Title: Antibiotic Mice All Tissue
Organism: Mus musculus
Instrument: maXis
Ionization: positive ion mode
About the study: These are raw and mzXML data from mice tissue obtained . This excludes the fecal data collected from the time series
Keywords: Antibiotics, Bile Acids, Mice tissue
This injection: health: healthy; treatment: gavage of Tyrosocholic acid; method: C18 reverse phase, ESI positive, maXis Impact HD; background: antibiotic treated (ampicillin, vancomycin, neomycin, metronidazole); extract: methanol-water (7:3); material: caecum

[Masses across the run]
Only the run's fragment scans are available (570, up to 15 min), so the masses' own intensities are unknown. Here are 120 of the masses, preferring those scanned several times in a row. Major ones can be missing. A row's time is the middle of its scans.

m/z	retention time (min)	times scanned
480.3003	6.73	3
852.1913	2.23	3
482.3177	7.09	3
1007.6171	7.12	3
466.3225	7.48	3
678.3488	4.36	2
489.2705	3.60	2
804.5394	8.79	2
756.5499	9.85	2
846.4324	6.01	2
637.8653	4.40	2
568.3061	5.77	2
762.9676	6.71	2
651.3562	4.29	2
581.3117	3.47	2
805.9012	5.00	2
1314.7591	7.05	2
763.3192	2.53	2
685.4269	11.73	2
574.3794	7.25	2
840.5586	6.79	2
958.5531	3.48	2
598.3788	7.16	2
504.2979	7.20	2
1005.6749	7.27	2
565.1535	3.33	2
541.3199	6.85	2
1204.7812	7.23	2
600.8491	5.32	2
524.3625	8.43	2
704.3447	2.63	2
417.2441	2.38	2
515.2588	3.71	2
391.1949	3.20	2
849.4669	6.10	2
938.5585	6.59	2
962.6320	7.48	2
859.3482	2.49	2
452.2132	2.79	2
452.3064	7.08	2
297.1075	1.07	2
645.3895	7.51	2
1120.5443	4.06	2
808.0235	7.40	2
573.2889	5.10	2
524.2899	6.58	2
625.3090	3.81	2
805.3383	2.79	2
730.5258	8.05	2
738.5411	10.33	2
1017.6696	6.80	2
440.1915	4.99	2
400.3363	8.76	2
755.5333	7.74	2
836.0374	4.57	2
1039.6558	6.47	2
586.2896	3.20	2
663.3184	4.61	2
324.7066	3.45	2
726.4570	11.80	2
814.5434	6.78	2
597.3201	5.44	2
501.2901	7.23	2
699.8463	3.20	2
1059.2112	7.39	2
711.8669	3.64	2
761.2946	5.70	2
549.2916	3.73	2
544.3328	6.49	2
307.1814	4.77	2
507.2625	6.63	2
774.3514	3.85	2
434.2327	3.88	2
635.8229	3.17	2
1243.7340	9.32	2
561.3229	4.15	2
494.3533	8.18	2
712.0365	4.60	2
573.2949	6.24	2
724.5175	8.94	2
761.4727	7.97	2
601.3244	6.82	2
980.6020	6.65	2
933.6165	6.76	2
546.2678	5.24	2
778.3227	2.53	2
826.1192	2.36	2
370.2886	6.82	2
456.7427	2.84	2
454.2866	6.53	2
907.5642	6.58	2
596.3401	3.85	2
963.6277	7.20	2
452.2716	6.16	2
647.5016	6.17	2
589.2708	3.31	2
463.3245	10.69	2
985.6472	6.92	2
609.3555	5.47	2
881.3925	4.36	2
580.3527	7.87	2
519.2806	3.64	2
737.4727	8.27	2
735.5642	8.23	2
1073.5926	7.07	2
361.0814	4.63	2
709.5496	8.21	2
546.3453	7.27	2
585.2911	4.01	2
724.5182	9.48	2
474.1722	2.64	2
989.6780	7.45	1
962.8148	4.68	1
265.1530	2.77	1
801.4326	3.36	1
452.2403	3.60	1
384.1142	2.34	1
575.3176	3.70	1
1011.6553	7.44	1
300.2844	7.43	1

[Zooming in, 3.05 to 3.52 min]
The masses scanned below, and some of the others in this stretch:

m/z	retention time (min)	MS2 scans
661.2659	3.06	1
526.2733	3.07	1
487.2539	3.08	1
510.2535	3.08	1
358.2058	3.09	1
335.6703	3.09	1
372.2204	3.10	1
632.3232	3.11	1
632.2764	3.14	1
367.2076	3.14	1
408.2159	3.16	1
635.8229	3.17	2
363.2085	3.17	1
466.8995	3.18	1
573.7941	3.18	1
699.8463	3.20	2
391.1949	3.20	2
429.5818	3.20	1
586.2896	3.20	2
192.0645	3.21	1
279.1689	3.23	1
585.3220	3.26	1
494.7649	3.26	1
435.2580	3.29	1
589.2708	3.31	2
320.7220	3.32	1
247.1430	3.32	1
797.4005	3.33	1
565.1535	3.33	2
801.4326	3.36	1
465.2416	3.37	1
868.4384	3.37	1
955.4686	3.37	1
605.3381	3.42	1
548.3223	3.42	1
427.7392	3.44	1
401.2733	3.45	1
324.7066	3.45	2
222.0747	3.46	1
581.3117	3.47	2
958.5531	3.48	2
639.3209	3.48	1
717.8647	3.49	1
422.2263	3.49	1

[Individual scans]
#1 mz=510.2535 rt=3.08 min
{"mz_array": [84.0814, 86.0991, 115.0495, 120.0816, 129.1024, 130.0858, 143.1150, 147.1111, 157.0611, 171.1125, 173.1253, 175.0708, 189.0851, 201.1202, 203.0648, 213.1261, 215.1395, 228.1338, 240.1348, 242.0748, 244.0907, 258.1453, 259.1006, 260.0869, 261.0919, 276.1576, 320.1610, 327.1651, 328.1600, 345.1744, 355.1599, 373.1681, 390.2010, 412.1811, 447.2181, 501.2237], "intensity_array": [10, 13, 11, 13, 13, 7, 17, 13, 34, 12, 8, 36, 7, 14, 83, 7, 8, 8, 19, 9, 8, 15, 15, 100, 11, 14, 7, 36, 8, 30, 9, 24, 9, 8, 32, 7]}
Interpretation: By mass alone: 120.0816 C8H10N+, 115.0495 C4H7N2O2+, 84.0814 C5H10N+.

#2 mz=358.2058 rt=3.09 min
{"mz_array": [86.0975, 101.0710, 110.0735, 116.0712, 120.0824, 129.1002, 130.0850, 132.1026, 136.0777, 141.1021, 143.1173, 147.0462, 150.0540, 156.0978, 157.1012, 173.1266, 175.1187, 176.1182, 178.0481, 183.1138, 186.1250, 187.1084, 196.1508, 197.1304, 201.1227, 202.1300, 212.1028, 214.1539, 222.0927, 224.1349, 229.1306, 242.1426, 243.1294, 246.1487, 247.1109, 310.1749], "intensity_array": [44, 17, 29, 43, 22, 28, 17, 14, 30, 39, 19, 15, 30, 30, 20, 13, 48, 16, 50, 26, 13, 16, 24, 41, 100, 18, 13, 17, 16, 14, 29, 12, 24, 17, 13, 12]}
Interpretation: By mass alone: 157.1012 C12H13+, 132.1026 C6H14NO2+, 116.0712 C5H10NO2+, 101.0710 C4H9N2O+, 86.0975 C5H12N+. Often a marker: 86.0975 (leucine or isoleucine immonium); isomers are possible.

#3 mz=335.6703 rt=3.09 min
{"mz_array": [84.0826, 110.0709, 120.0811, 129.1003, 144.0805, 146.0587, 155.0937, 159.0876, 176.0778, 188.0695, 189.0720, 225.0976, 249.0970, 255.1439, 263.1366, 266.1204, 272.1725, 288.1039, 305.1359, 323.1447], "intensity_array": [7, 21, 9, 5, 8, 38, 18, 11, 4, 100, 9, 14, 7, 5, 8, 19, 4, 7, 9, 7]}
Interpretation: By mass alone: 120.0811 C8H10N+.

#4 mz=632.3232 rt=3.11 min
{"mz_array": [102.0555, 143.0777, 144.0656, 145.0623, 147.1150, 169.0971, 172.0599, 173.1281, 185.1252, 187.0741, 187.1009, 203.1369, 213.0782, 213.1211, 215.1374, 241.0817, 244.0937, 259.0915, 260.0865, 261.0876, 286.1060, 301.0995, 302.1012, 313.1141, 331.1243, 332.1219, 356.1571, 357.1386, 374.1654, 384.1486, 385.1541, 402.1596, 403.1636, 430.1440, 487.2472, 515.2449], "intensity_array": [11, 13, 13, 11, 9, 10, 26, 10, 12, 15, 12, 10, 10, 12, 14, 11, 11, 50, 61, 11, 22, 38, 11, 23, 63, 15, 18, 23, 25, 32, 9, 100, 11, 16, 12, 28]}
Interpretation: By mass alone: 144.0656 C6H10NO3+, 102.0555 C4H8NO2+.

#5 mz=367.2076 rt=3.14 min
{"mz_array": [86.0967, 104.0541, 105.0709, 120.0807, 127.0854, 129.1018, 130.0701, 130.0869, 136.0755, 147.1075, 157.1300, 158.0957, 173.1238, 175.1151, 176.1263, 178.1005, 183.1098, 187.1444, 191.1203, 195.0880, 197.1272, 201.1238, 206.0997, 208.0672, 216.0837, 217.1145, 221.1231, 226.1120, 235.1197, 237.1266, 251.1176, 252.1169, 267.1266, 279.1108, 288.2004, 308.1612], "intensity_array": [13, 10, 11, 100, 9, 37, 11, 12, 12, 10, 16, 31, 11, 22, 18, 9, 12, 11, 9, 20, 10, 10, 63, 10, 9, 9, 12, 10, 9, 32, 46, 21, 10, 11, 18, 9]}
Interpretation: Losses from the precursor: C6H12O6 to 187.1444. By mass alone: 158.0957 C11H12N+, 130.0869 C6H12NO2+, 120.0807 C8H10N+, 86.0967 C5H12N+. Often a marker: 120.0807 (phenylalanine immonium); isomers are possible.

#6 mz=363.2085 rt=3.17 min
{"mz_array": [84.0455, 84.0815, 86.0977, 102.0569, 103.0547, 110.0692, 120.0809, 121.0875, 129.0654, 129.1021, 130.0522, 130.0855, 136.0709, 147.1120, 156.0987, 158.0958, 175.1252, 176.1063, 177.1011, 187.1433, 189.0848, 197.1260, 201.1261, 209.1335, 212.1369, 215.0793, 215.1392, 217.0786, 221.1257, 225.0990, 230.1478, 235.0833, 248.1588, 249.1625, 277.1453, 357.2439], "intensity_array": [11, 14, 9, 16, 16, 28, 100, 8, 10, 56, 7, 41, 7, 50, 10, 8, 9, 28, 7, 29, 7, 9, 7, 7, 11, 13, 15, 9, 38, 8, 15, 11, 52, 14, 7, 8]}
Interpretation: By mass alone: 158.0958 C11H12N+, 147.1120 C6H15N2O2+, 120.0809 C8H10N+, 103.0547 C8H7+, 84.0815 C5H10N+. Often a marker: 120.0809 (phenylalanine immonium); isomers are possible.

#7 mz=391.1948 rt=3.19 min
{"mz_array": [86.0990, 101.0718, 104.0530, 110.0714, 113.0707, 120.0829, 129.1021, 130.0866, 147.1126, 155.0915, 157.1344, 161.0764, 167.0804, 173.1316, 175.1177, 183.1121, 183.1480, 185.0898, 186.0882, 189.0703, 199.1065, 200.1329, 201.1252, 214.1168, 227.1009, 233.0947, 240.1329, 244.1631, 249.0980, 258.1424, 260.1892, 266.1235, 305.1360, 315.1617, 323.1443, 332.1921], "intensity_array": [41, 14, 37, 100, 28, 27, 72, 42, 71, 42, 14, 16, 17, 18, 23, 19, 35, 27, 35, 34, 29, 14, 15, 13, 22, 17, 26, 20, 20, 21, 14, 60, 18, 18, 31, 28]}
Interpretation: By mass alone: 157.1344 C8H17N2O+, 130.0866 C6H12NO2+, 113.0707 C5H9N2O+, 101.0718 C4H9N2O+.

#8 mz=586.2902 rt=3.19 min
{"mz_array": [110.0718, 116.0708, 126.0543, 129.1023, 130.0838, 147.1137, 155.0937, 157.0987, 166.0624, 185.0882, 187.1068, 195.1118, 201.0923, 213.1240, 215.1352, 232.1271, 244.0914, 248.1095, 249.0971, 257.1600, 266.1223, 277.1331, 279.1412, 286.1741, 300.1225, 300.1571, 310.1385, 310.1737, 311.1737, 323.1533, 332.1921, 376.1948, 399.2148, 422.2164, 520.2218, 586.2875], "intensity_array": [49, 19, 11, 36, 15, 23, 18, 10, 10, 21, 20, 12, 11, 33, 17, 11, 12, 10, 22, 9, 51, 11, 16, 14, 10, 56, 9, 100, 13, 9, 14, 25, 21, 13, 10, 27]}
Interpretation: Tentative composition C26H41N7NaO7+. Another ion of the same compound would help confirm this. Estimated probability 0.51.
Peak assignments: 110.0718 = C5H8N3+ | 116.0708 = C5H10NO2+ | 126.0543 = C6H8NO2+ | 129.1023 = C6H13N2O+ | 166.0624 = C10H9NNa+ | 187.1068 = C8H15N2O3+ | 195.1118 = C10H15N2O2+ | 215.1352 = C8H20N2NaO3+ | 277.1331 = C18H17N2O+

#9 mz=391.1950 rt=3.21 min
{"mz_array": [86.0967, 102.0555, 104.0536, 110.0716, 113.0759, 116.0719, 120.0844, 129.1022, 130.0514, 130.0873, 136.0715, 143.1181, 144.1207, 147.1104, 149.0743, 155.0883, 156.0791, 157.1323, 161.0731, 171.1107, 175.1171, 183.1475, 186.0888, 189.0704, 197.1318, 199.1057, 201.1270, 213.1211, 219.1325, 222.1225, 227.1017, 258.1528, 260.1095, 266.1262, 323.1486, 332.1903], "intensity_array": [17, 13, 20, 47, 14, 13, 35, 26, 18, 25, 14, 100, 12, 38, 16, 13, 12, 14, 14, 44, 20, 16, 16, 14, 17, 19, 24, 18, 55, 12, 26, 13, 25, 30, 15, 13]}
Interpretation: By mass alone: 102.0555 C4H8NO2+, 86.0967 C5H12N+. Often a marker: 86.0967 (leucine or isoleucine immonium); isomers are possible.

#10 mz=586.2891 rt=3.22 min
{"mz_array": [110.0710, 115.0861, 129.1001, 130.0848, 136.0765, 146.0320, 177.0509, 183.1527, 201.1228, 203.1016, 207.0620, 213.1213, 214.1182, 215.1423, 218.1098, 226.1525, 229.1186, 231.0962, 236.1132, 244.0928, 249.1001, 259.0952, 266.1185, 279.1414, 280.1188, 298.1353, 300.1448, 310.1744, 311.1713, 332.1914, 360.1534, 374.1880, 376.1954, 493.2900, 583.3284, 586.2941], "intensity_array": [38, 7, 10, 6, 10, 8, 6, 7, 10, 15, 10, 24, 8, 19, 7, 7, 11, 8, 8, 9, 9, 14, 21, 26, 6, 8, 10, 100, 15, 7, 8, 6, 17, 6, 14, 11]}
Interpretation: By mass alone: 136.0765 C8H10NO+, 115.0861 C5H11N2O+.

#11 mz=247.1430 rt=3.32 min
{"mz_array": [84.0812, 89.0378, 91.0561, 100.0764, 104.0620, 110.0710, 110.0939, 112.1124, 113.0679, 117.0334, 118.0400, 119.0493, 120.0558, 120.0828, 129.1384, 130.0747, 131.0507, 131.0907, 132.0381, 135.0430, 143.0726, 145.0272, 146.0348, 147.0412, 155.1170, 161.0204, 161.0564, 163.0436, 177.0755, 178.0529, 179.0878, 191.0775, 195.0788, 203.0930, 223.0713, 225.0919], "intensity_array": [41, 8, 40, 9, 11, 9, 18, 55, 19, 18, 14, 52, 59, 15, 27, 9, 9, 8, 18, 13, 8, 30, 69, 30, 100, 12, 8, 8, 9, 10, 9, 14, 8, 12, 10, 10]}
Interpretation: Formula candidates: C14H19N2O2+, score 0.70. Assuming C14H19N2O2+: fragment formulas: 155.1170 C8H15N2O+, 145.0272 C9H5O2+, 135.0430 C8H7O2+, 119.0493 C8H7O+, 117.0334 C8H5O+, 112.1124 C7H14N+, 100.0764 C5H10NO+, 89.0378 C7H5+, 84.0812 C5H10N+.

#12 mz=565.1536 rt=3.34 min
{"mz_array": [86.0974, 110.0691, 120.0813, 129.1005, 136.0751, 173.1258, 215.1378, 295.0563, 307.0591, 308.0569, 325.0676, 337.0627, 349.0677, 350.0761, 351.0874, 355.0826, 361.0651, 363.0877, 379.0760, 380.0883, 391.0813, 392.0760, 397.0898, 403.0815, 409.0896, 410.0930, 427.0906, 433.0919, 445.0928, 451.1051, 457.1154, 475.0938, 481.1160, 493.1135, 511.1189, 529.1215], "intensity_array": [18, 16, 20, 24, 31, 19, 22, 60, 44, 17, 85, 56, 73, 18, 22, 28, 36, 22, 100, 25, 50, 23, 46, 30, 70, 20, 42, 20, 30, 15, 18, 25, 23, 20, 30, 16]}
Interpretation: Losses from the precursor: 3 H2O to 511.1189. By mass alone: 120.0813 C8H10N+, 86.0974 C5H12N+. Often a marker: 120.0813 (phenylalanine immonium), 86.0974 (leucine or isoleucine immonium); isomers are possible.

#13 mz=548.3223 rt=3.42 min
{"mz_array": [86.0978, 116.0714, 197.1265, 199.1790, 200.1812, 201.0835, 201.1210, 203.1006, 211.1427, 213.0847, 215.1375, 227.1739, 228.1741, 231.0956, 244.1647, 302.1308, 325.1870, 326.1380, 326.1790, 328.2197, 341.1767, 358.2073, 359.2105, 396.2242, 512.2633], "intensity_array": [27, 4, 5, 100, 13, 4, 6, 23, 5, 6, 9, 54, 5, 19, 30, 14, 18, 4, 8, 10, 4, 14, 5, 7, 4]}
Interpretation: Tentative composition C27H50NO8S+. The call may need more than this one scan. Much of the strong signal is not assigned to this ion.

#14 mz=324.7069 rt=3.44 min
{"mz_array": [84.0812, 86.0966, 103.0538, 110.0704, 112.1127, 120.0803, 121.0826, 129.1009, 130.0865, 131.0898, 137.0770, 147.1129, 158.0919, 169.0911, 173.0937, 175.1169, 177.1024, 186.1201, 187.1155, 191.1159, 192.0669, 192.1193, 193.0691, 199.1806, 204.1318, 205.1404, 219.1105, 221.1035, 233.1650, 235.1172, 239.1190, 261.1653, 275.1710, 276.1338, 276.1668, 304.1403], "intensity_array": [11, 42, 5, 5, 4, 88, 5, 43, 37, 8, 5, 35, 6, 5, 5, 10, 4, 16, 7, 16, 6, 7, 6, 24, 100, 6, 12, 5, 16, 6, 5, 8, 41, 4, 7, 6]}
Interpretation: By mass alone: 120.0803 C8H10N+, 103.0538 C8H7+, 86.0966 C5H12N+, 84.0812 C5H10N+. Often a marker: 120.0803 (phenylalanine immonium), 86.0966 (leucine or isoleucine immonium); isomers are possible.

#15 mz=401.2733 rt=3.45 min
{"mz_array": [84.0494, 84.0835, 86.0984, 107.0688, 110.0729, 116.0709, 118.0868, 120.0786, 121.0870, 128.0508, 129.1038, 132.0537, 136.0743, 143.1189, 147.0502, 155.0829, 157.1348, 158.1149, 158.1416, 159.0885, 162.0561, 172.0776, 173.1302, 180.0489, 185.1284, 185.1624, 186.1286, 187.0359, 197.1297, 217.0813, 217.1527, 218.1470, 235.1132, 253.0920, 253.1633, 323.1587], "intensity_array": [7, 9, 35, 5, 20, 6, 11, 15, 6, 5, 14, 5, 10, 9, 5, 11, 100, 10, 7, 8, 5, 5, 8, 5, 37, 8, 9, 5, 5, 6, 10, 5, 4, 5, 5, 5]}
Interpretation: By mass alone: 118.0868 C5H12NO2+, 116.0709 C5H10NO2+, 107.0688 C4H11O3+.

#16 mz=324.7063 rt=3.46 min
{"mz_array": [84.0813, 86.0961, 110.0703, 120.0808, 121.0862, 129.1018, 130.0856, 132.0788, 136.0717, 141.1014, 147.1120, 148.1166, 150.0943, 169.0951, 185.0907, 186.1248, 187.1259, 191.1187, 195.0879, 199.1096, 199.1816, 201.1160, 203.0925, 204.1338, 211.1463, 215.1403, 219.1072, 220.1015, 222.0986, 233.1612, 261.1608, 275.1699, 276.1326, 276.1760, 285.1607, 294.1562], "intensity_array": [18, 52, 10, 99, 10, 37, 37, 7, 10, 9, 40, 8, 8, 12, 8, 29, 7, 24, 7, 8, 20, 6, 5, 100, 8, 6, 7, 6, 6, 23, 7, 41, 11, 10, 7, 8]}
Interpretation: By mass alone: 120.0808 C8H10N+, 86.0961 C5H12N+, 84.0813 C5H10N+. Often a marker: 120.0808 (phenylalanine immonium), 86.0961 (leucine or isoleucine immonium), 84.0813 (lysine or pipecolate immonium); isomers are possible.

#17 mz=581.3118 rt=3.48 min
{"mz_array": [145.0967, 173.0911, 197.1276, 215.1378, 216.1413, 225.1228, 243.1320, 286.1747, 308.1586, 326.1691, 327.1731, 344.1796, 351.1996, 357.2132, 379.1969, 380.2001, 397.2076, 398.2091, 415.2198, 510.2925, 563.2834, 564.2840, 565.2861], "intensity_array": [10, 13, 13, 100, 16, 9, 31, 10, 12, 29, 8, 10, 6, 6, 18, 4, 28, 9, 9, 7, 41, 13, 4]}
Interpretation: Formula candidates: C32H45N4O4S+, score 0.10.

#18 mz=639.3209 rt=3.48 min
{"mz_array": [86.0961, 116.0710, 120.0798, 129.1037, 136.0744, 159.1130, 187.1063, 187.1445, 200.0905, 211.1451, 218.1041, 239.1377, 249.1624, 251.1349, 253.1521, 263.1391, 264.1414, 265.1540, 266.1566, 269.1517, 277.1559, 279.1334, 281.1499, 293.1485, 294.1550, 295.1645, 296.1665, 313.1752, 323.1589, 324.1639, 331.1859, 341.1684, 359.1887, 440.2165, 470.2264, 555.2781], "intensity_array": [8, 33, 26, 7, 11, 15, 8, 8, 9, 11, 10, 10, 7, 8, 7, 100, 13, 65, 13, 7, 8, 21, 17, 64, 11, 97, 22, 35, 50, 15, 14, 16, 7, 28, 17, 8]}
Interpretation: Likely formula C30H46N4O11 ([M+H]+, ion C30H47N4O11+). Estimated probability 0.70.
Peak assignments: 86.0961 = C5H12N+ | 116.0710 = C5H10NO2+ | 120.0798 = C8H10N+ | 136.0744 = C8H10NO+ | 159.1130 = C7H15N2O2+ | 187.1063 = C8H15N2O3+ | 187.1445 = C9H19N2O2+ | 200.0905 = C9H14NO4+ | 211.1451 = C11H19N2O2+ | 218.1041 = C12H14N2O2+• | 239.1377 = C12H19N2O3+ | 249.1624 = C19H21+ | 251.1349 = C8H19N4O5+ | 263.1391 = C14H19N2O3+ | 265.1540 = C14H21N2O3+ | 279.1334 = C14H19N2O4+ | 281.1499 = C14H21N2O4+ | 293.1485 = C15H21N2O4+ | 294.1550 = C12H24NO7+ | 295.1645 = C15H23N2O4+ | 313.1752 = C15H25N2O5+ | 323.1589 = C16H23N2O5+ | 331.1859 = C15H27N2O6+ | 359.1887 = C14H31O10+
Structure candidates for C30H46N4O11 [M+H]+, most likely first: CC(C)CC(NC(=O)C(NCC(=O)C(O)C(O)C(O)CO)C(C)O)C(=O)NC(Cc1ccccc1)C(=O)N1CCCC1C(=O)O (in silico) (0.11) | CCC(C)C(NC(=O)C(NCC(=O)C(O)C(O)C(O)CO)C(C)O)C(=O)NC(Cc1ccccc1)C(=O)N1CCCC1C(=O)O (in silico) (0.06) | other (0.83)

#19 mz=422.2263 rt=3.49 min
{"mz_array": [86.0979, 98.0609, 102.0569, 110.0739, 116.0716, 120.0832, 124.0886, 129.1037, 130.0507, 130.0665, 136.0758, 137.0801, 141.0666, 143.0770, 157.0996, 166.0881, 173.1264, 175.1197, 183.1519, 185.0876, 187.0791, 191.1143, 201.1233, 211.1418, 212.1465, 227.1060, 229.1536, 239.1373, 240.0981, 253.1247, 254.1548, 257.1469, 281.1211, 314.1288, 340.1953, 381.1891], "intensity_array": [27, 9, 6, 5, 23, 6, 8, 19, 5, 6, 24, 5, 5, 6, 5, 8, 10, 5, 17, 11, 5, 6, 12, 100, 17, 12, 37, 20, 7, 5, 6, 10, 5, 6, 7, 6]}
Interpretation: By mass alone: 116.0716 C5H10NO2+, 98.0609 C5H8NO+.

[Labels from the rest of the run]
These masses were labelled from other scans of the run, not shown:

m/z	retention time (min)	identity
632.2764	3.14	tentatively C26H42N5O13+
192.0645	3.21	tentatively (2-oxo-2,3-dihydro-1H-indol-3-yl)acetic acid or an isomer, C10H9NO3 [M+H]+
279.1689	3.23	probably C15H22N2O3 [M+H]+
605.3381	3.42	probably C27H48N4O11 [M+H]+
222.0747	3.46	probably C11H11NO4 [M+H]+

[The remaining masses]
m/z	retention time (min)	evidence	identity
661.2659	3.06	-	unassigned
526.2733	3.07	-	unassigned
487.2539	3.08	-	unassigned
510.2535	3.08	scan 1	unassigned
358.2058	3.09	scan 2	unassigned
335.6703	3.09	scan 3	unassigned
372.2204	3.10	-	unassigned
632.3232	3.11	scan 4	unassigned
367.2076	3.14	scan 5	unassigned
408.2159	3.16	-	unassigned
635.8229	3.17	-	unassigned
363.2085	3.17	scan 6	unassigned
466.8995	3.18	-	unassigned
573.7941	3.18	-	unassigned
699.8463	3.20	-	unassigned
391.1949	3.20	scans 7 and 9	unassigned
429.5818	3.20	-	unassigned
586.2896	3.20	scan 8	tentatively C26H41N7NaO7+
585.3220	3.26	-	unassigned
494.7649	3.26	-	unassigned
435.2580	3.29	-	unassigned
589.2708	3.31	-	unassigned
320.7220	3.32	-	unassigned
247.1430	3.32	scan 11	unassigned
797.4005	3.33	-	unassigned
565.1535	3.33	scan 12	unassigned
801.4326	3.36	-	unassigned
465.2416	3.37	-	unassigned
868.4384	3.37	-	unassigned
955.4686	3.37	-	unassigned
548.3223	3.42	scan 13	tentatively C27H50NO8S+ (the spectrum may be mixed)
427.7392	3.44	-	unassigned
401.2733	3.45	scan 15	unassigned
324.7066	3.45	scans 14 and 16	unassigned
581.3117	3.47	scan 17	unassigned
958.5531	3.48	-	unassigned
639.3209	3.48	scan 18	probably C30H46N4O11 [M+H]+
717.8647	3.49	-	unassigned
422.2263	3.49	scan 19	unassigned